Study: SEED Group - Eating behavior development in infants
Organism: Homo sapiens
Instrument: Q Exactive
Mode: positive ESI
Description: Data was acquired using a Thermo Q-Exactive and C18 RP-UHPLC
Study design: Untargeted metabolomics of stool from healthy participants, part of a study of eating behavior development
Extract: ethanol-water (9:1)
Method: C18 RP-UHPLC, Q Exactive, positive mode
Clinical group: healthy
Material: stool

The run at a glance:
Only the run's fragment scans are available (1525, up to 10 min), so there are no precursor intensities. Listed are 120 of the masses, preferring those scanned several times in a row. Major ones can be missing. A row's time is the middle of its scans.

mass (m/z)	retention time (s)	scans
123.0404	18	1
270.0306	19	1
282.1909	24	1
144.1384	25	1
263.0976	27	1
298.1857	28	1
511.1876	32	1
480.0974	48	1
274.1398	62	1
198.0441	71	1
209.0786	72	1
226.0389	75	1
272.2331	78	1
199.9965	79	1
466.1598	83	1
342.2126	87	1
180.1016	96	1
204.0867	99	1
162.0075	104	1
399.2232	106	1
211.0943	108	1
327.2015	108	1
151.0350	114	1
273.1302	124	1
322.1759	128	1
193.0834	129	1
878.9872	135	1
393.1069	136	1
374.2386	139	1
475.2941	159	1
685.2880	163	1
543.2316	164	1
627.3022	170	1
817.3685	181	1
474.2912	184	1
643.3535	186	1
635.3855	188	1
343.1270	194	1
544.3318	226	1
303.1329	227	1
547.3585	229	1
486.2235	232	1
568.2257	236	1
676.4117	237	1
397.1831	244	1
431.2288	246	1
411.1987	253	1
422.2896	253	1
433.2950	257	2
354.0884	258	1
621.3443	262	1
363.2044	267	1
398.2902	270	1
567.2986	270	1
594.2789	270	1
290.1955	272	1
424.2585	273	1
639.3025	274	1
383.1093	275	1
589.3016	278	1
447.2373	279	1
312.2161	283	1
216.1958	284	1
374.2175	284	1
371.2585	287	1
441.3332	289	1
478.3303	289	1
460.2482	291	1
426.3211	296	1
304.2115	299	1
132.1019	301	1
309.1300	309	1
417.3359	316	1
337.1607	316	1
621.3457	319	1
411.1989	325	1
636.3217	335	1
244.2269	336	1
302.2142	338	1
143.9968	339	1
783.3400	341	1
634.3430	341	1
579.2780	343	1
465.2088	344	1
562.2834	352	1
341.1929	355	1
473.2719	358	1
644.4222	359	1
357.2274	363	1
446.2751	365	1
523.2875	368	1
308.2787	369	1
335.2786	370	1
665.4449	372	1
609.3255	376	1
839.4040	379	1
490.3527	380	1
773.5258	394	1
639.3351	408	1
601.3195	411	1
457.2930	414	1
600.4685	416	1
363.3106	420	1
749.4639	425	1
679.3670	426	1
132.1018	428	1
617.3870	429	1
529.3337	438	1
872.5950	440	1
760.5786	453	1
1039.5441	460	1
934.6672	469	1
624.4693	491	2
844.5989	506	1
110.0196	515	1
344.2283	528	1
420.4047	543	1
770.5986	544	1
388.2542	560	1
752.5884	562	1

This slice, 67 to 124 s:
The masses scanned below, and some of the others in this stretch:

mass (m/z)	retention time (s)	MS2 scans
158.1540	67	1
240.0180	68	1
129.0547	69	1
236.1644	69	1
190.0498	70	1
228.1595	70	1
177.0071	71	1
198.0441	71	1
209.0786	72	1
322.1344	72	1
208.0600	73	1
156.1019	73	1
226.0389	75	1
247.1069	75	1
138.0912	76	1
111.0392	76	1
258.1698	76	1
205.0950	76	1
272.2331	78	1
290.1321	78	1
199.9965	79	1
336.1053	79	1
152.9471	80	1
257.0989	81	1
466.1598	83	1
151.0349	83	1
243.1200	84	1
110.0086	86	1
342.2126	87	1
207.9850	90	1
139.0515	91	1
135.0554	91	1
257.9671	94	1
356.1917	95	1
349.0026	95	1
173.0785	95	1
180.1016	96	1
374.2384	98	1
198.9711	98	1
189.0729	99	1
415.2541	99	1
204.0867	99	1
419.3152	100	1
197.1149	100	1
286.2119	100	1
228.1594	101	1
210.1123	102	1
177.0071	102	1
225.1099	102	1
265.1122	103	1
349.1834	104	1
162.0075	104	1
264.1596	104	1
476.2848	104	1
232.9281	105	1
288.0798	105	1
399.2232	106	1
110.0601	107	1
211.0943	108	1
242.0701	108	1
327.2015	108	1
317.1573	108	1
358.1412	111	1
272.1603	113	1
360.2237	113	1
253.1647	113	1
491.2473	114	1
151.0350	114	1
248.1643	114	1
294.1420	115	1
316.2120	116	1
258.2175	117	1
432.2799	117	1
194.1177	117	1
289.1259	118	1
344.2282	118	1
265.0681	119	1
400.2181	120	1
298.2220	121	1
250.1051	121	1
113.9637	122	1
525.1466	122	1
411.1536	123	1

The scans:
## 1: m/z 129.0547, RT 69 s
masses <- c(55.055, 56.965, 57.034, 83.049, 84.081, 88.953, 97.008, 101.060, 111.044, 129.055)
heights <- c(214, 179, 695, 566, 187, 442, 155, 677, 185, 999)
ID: Losses from the precursor: H2O to 111.044, CO to 101.060, CH2O2 to 83.049, C2H2O3 to 55.055. Small ions: 111.044 C6H7O2+, 101.060 C5H9O2+, 83.049 C5H7O+, 57.034 C3H5O+, 55.055 C4H7+. No formula scored well. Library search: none.

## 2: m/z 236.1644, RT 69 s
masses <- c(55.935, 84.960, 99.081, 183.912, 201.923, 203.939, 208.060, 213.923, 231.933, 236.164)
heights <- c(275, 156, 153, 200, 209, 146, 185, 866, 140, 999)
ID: Best ion formula, uncertain: C14H22NO2+. Some main peaks are unassigned, so the spectrum may be mixed.

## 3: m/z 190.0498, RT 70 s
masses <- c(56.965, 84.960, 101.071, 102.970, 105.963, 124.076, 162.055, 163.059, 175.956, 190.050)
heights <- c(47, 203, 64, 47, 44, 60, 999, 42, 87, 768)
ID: [M+H]+ of C10H7NO3, probably Kynurenic acid, O=C(O)c1cc(=O)c2ccccc2[nH]1. Confidence 0.70.
Structure candidates for C10H7NO3 [M+H]+, most likely first: Kynurenic acid, O=C(O)c1cc(=O)c2ccccc2[nH]1: 70%; 8-hydroxy-2-quinolinecarboxylic acid, O=C(O)c1ccc2cccc(O)c2n1: 4%; something else: 26%
Peak formulas, by exact mass: 190.050 precursor; 162.055 C9H8NO2+ (loss of CO)

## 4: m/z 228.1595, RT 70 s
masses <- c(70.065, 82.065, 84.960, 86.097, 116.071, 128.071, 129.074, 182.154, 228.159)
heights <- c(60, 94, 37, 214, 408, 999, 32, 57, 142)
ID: Ion C12H22NO3+, likely [M+H]+ of C12H21NO3; structure open. Confidence 0.87.
Peak formulas, by exact mass: 228.159 precursor; 182.154 C11H20NO+ (loss of CH2O2); 128.071 C6H10NO2+ (loss of C6H12O); 116.071 C5H10NO2+ (loss of C7H12O); 86.097 C5H12N+ (loss of C7H10O3); 82.065 C5H8N+ (loss of C7H14O3); 70.065 C4H8N+ (loss of C8H14O3)

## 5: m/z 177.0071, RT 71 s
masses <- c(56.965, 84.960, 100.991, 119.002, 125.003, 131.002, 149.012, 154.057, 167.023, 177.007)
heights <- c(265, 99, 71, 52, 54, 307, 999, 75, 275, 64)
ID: Reads as metal adduct ion. Confidence 0.85.

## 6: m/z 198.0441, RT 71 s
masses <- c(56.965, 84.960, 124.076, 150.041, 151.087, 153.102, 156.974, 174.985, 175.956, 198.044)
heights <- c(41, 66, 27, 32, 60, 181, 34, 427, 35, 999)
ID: Likely calcium adduct ion: CaC7H12NO3+. Confidence 0.57.

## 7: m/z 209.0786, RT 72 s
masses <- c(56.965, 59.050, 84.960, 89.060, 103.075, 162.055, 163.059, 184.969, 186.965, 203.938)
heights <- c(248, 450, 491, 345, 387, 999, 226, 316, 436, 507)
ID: Best ion formula, uncertain: C9H14NaO4+. The call may need more than this one scan. Some main peaks are unassigned, so the spectrum may be mixed.

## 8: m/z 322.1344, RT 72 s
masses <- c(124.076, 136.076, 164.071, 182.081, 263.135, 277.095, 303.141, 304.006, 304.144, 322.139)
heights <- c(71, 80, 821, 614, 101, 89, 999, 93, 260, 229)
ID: No formula scored well. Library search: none.

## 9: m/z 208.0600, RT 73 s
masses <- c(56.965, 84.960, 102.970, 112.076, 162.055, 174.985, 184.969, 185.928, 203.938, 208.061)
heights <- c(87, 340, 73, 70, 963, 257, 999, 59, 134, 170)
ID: Likely calcium adduct ion: CaC4H14N3O4+. Confidence 0.60.

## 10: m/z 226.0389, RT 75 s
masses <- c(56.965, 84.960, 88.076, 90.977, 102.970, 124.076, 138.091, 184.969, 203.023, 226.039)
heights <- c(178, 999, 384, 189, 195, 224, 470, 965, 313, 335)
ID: Reads as metal adduct ion. A better scan would help confirm this. Confidence 0.74.

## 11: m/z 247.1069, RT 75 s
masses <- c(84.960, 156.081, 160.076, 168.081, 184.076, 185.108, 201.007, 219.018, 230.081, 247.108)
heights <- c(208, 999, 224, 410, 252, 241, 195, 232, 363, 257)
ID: Best ion formula, uncertain: C13H15N2O3+. A better scan would help confirm this. Confidence 0.66.
Structure candidates for C13H14N2O3 [M+H]+, most likely first: O=C(O)C1Cc2c([nH]c3ccccc23)C(CO)N1: 27%; something else: 73%
Peak formulas, by exact mass: 247.108 precursor; 230.081 C13H12NO3+ (loss of NH3); 185.108 C12H13N2+ (loss of CH2O3); 184.076 C12H10NO+ (loss of CH5NO2); 168.081 C12H10N+ (loss of CH5NO3); 160.076 C10H10NO+ (loss of C3H5NO2); 156.081 C11H10N+ (loss of C2H5NO3)

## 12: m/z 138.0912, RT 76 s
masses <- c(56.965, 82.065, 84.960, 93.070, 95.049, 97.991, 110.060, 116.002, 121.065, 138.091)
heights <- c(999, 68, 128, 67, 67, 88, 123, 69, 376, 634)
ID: Ion C8H12NO+, likely [M+H]+ of C8H11NO; structure open.

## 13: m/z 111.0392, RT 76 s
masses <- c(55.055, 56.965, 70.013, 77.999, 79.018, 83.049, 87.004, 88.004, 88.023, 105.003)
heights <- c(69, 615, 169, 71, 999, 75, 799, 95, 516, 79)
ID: No formula scored well. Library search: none.

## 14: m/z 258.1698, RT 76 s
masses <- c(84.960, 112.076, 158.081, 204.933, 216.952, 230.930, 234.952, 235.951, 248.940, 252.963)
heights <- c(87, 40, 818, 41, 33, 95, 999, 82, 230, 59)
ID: Best ion formula, uncertain: C13H24NO4+. Some main peaks are unassigned, so the spectrum may be mixed.

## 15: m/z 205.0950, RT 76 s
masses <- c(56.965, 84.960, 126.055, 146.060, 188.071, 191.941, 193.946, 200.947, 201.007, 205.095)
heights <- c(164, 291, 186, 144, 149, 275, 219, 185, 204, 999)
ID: Small ions: 126.055 C6H8NO2+. No formula scored well. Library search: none.

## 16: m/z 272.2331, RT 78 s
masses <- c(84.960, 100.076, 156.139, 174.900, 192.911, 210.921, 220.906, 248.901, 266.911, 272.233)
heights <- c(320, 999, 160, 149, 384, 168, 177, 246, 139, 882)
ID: The ion is C14H30N3O2+. A better scan would help confirm this.

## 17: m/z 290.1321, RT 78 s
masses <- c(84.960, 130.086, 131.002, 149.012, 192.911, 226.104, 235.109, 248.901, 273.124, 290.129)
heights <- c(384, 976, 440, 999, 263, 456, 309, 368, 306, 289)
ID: Small ions: 130.086 C6H12NO2+. No formula scored well. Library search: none.

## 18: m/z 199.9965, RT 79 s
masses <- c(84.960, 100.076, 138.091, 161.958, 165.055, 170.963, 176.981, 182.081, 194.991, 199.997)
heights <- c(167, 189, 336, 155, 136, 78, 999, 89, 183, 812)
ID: Likely iron adduct ion: FeC2H9N4O2Na+. Confidence 0.93.

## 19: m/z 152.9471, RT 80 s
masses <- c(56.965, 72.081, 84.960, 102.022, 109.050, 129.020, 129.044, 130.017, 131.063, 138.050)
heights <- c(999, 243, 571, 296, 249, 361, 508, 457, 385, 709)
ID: No formula scored well. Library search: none.

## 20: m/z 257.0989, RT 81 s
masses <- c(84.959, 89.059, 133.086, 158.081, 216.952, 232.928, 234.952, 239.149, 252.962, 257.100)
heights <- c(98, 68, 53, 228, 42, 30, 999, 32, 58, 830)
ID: Best ion formula, uncertain: C10H18NaO6+. This ion alone may not settle the call. Some main peaks are unassigned, so the spectrum may be mixed.

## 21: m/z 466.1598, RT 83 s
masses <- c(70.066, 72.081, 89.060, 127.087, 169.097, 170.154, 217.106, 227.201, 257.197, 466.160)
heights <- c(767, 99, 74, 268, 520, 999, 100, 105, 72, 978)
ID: Small ions: 170.154 C10H20NO+, 169.097 C8H13N2O2+, 127.087 C6H11N2O+, 89.060 C4H9O2+, 72.081 C4H10N+, 70.066 C4H8N+. No formula scored well. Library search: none.

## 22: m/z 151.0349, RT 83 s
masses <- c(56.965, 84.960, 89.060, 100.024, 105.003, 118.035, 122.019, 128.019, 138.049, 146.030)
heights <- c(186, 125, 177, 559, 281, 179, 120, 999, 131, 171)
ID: Likely magnesium adduct ion: MgC5H7N2O2+. A better scan would help confirm this. Confidence 0.77.

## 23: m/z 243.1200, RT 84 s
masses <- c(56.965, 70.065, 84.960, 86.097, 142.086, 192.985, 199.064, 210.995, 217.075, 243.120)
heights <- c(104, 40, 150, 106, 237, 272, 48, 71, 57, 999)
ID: Small ions: 86.097 C5H12N+, 70.065 C4H8N+. No formula scored well. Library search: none.

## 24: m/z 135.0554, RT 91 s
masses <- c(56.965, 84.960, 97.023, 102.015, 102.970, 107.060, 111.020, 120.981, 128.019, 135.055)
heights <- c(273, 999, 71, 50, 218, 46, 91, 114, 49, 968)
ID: Best ion formula, uncertain: C7H7N2O+. Some main peaks are unassigned, so the spectrum may be mixed.

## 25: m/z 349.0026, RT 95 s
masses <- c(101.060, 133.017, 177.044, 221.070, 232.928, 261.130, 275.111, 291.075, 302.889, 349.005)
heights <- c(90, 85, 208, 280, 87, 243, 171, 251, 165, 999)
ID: Best ion formula, uncertain: C11H10N4NaO4S2+. This ion alone may not settle the call.

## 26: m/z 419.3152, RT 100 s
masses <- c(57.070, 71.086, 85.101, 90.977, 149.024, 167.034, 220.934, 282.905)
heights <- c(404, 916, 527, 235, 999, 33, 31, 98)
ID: Tentative formulas, best first: C26H43O4+, score 0.90. The first would be C26H42O4 as [M+H]+. If C26H43O4+: peaks explained: 149.024 C8H5O3+, 85.101 C6H13+, 71.086 C5H11+, 57.070 C4H9+. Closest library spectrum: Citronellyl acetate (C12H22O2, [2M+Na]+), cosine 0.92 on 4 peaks; too weak to name it.

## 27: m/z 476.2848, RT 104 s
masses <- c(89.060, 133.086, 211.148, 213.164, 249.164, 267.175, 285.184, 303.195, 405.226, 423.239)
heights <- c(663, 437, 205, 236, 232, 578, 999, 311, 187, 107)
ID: Small ions: 89.060 C4H9O2+. No formula scored well. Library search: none.

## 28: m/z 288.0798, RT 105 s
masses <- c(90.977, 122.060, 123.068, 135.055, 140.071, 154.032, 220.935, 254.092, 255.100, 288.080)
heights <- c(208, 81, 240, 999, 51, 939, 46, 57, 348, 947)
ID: Ion C14H14N3O2S+, likely [M+H]+ of C14H13N3O2S; structure open. Confidence 0.97. Class: Benzimidazoles.
Structure candidates for C14H13N3O2S [M+H]+, most likely first: Cc1c(CSc2nc3ccc(O)cc3[nH]2)[nH]ccc1=O: 43%; Cc1c(O)ccnc1CSc1nc2c(O)cccc2[nH]1 (in silico): 7%; something else: 50%
Peak formulas, by exact mass: 288.080 precursor; 255.100 C14H13N3O2+•; 254.092 C14H12N3O2+ (loss of H2S); 154.032 C7H8NOS+ (loss of C7H6N2O); 140.071 C7H10NO2+ (loss of C7H4N2S); 135.055 C7H7N2O+ (loss of C7H7NOS); 123.068 C7H9NO+•; 122.060 C7H8NO+ (loss of C7H6N2OS)

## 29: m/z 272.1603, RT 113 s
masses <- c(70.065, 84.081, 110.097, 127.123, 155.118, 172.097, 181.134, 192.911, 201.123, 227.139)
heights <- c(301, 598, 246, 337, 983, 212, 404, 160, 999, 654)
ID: Best ion formula, uncertain: C12H22N3O4+. Confidence 0.76.
Peak formulas, by exact mass: 227.139 C11H19N2O3+ (loss of CH3NO); 201.123 C9H17N2O3+ (loss of C3H5NO); 181.134 C10H17N2O+ (loss of C2H5NO3); 172.097 C8H14NO3+ (loss of C4H8N2O); 155.118 C8H15N2O+ (loss of C4H7NO3); 127.123 C7H15N2+ (loss of C5H7NO4); 110.097 C7H12N+ (loss of C5H10N2O4); 84.081 C5H10N+ (loss of C7H12N2O4); 70.065 C4H8N+

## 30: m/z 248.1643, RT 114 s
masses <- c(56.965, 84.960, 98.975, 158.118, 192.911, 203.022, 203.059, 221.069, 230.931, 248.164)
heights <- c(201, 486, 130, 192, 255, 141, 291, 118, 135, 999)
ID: Best ion formula, uncertain: C15H22NO2+. Some main peaks are unassigned, so the spectrum may be mixed.

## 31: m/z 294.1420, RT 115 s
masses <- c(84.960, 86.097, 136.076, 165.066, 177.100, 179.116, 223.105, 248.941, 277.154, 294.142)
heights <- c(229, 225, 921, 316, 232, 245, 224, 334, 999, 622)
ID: Best ion formula, uncertain: C12H21N3NaO4+. This ion alone may not settle the call. Confidence 0.73.
Peak formulas, by exact mass: 294.142 precursor; 223.105 C9H16N2NaO3+ (loss of C3H5NO); 179.116 C8H16N2NaO+ (loss of C4H5NO3); 177.100 C8H14N2NaO+ (loss of C4H7NO3); 165.066 C8H9N2O2+; 136.076 C8H10NO+ (loss of C4H11N2NaO3); 86.097 C5H12N+

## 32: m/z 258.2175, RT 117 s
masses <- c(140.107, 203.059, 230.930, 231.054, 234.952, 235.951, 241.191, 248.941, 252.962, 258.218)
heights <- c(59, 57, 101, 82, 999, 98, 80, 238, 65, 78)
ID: The ion is C13H28N3O2+. A better scan would help confirm this. Some main peaks are unassigned, so the spectrum may be mixed.

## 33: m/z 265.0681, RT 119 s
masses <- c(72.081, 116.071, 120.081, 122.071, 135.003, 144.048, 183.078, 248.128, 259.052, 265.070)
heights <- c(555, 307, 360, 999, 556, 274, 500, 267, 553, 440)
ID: Small ions: 122.071 C6H8N3+, 116.071 C5H10NO2+, 72.081 C4H10N+. No formula scored well. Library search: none.

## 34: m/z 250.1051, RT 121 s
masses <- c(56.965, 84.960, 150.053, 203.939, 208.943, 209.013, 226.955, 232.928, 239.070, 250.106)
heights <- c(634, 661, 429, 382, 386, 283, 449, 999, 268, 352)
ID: Best ion formula, uncertain: C11H17NNaO4+. This ion alone may not settle the call.

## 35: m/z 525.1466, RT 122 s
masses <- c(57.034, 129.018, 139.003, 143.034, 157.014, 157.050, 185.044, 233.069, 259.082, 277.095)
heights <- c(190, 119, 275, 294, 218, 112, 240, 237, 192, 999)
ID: Small ions: 157.014 C6H5O5+, 143.034 C6H7O4+, 129.018 C5H5O4+, 57.034 C3H5O+. Tentative formulas, best first: C21H25N4O12+, score 0.43. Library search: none.

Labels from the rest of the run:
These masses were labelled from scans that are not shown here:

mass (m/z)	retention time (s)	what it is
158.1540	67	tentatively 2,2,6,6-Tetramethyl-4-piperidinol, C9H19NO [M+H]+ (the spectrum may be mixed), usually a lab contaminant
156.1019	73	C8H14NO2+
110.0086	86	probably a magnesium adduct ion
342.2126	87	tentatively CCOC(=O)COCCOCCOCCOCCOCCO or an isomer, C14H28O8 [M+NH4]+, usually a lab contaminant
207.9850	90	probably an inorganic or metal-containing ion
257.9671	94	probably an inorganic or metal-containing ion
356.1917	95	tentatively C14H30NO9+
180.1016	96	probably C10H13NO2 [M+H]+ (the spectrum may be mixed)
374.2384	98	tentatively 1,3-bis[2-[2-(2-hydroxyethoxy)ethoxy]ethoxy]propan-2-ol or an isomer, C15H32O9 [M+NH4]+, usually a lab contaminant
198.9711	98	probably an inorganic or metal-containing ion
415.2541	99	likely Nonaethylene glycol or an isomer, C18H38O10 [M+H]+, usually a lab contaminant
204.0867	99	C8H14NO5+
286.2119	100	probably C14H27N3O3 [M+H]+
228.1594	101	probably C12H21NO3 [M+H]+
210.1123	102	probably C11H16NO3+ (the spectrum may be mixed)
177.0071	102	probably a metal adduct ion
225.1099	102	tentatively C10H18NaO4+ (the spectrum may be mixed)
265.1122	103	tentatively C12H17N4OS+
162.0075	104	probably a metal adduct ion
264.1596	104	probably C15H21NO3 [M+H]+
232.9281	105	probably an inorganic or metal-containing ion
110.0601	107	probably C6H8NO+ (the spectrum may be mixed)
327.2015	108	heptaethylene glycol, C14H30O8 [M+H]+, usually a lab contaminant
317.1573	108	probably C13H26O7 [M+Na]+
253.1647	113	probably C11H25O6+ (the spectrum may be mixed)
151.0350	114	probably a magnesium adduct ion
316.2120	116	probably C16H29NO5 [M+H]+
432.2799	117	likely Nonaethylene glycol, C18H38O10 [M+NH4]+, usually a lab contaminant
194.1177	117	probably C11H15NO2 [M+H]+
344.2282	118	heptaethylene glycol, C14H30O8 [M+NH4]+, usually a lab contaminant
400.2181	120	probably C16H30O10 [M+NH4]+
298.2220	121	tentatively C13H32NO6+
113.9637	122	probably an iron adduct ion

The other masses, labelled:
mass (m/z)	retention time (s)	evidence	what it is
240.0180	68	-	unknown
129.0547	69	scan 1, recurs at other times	unknown (perhaps background, or a peak's tail)
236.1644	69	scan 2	tentatively C14H22NO2+ (the spectrum may be mixed)
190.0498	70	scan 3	likely Kynurenic acid, C10H7NO3 [M+H]+
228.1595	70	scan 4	probably C12H21NO3 [M+H]+
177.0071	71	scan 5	probably a metal adduct ion
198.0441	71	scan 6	probably a calcium adduct ion
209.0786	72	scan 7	tentatively C9H14NaO4+ (the spectrum may be mixed)
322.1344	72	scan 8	unknown
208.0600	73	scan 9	probably a calcium adduct ion
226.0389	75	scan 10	probably a metal adduct ion
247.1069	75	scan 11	tentatively C13H15N2O3+
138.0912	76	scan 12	probably C8H11NO [M+H]+
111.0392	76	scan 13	unknown
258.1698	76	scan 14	tentatively C13H24NO4+ (the spectrum may be mixed)
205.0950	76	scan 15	unknown
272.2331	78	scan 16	probably C14H30N3O2+
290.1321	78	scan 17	unknown
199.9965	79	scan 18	probably an iron adduct ion
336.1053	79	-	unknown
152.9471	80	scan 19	unknown
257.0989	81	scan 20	tentatively C10H18NaO6+ (the spectrum may be mixed)
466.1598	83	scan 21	unknown
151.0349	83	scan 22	probably a magnesium adduct ion
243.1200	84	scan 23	unknown
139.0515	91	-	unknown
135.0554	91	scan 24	tentatively C7H7N2O+ (the spectrum may be mixed)
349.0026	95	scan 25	tentatively C11H10N4NaO4S2+
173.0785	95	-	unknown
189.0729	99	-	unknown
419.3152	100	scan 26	unknown
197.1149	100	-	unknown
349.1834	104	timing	probably [M+Na]+ of the molecule that gives 327.2015 (heptaethylene glycol), usually a lab contaminant
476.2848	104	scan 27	unknown
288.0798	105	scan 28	probably C14H13N3O2S [M+H]+
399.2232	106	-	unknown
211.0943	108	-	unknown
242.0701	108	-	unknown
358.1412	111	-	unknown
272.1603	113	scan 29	tentatively C12H22N3O4+
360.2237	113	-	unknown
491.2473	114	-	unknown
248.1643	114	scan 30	tentatively C15H22NO2+ (the spectrum may be mixed)
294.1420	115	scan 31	tentatively C12H21N3NaO4+
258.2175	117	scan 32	probably C13H28N3O2+ (the spectrum may be mixed)
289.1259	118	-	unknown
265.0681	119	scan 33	unknown
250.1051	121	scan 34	tentatively C11H17NNaO4+
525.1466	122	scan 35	unknown
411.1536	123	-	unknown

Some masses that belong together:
- At 108 s, 2 masses probably come from one molecule, heptaethylene glycol (C14H30O8), usually a lab contaminant: 327.2015 [M+H]+ and 349.1834 [M+Na]+.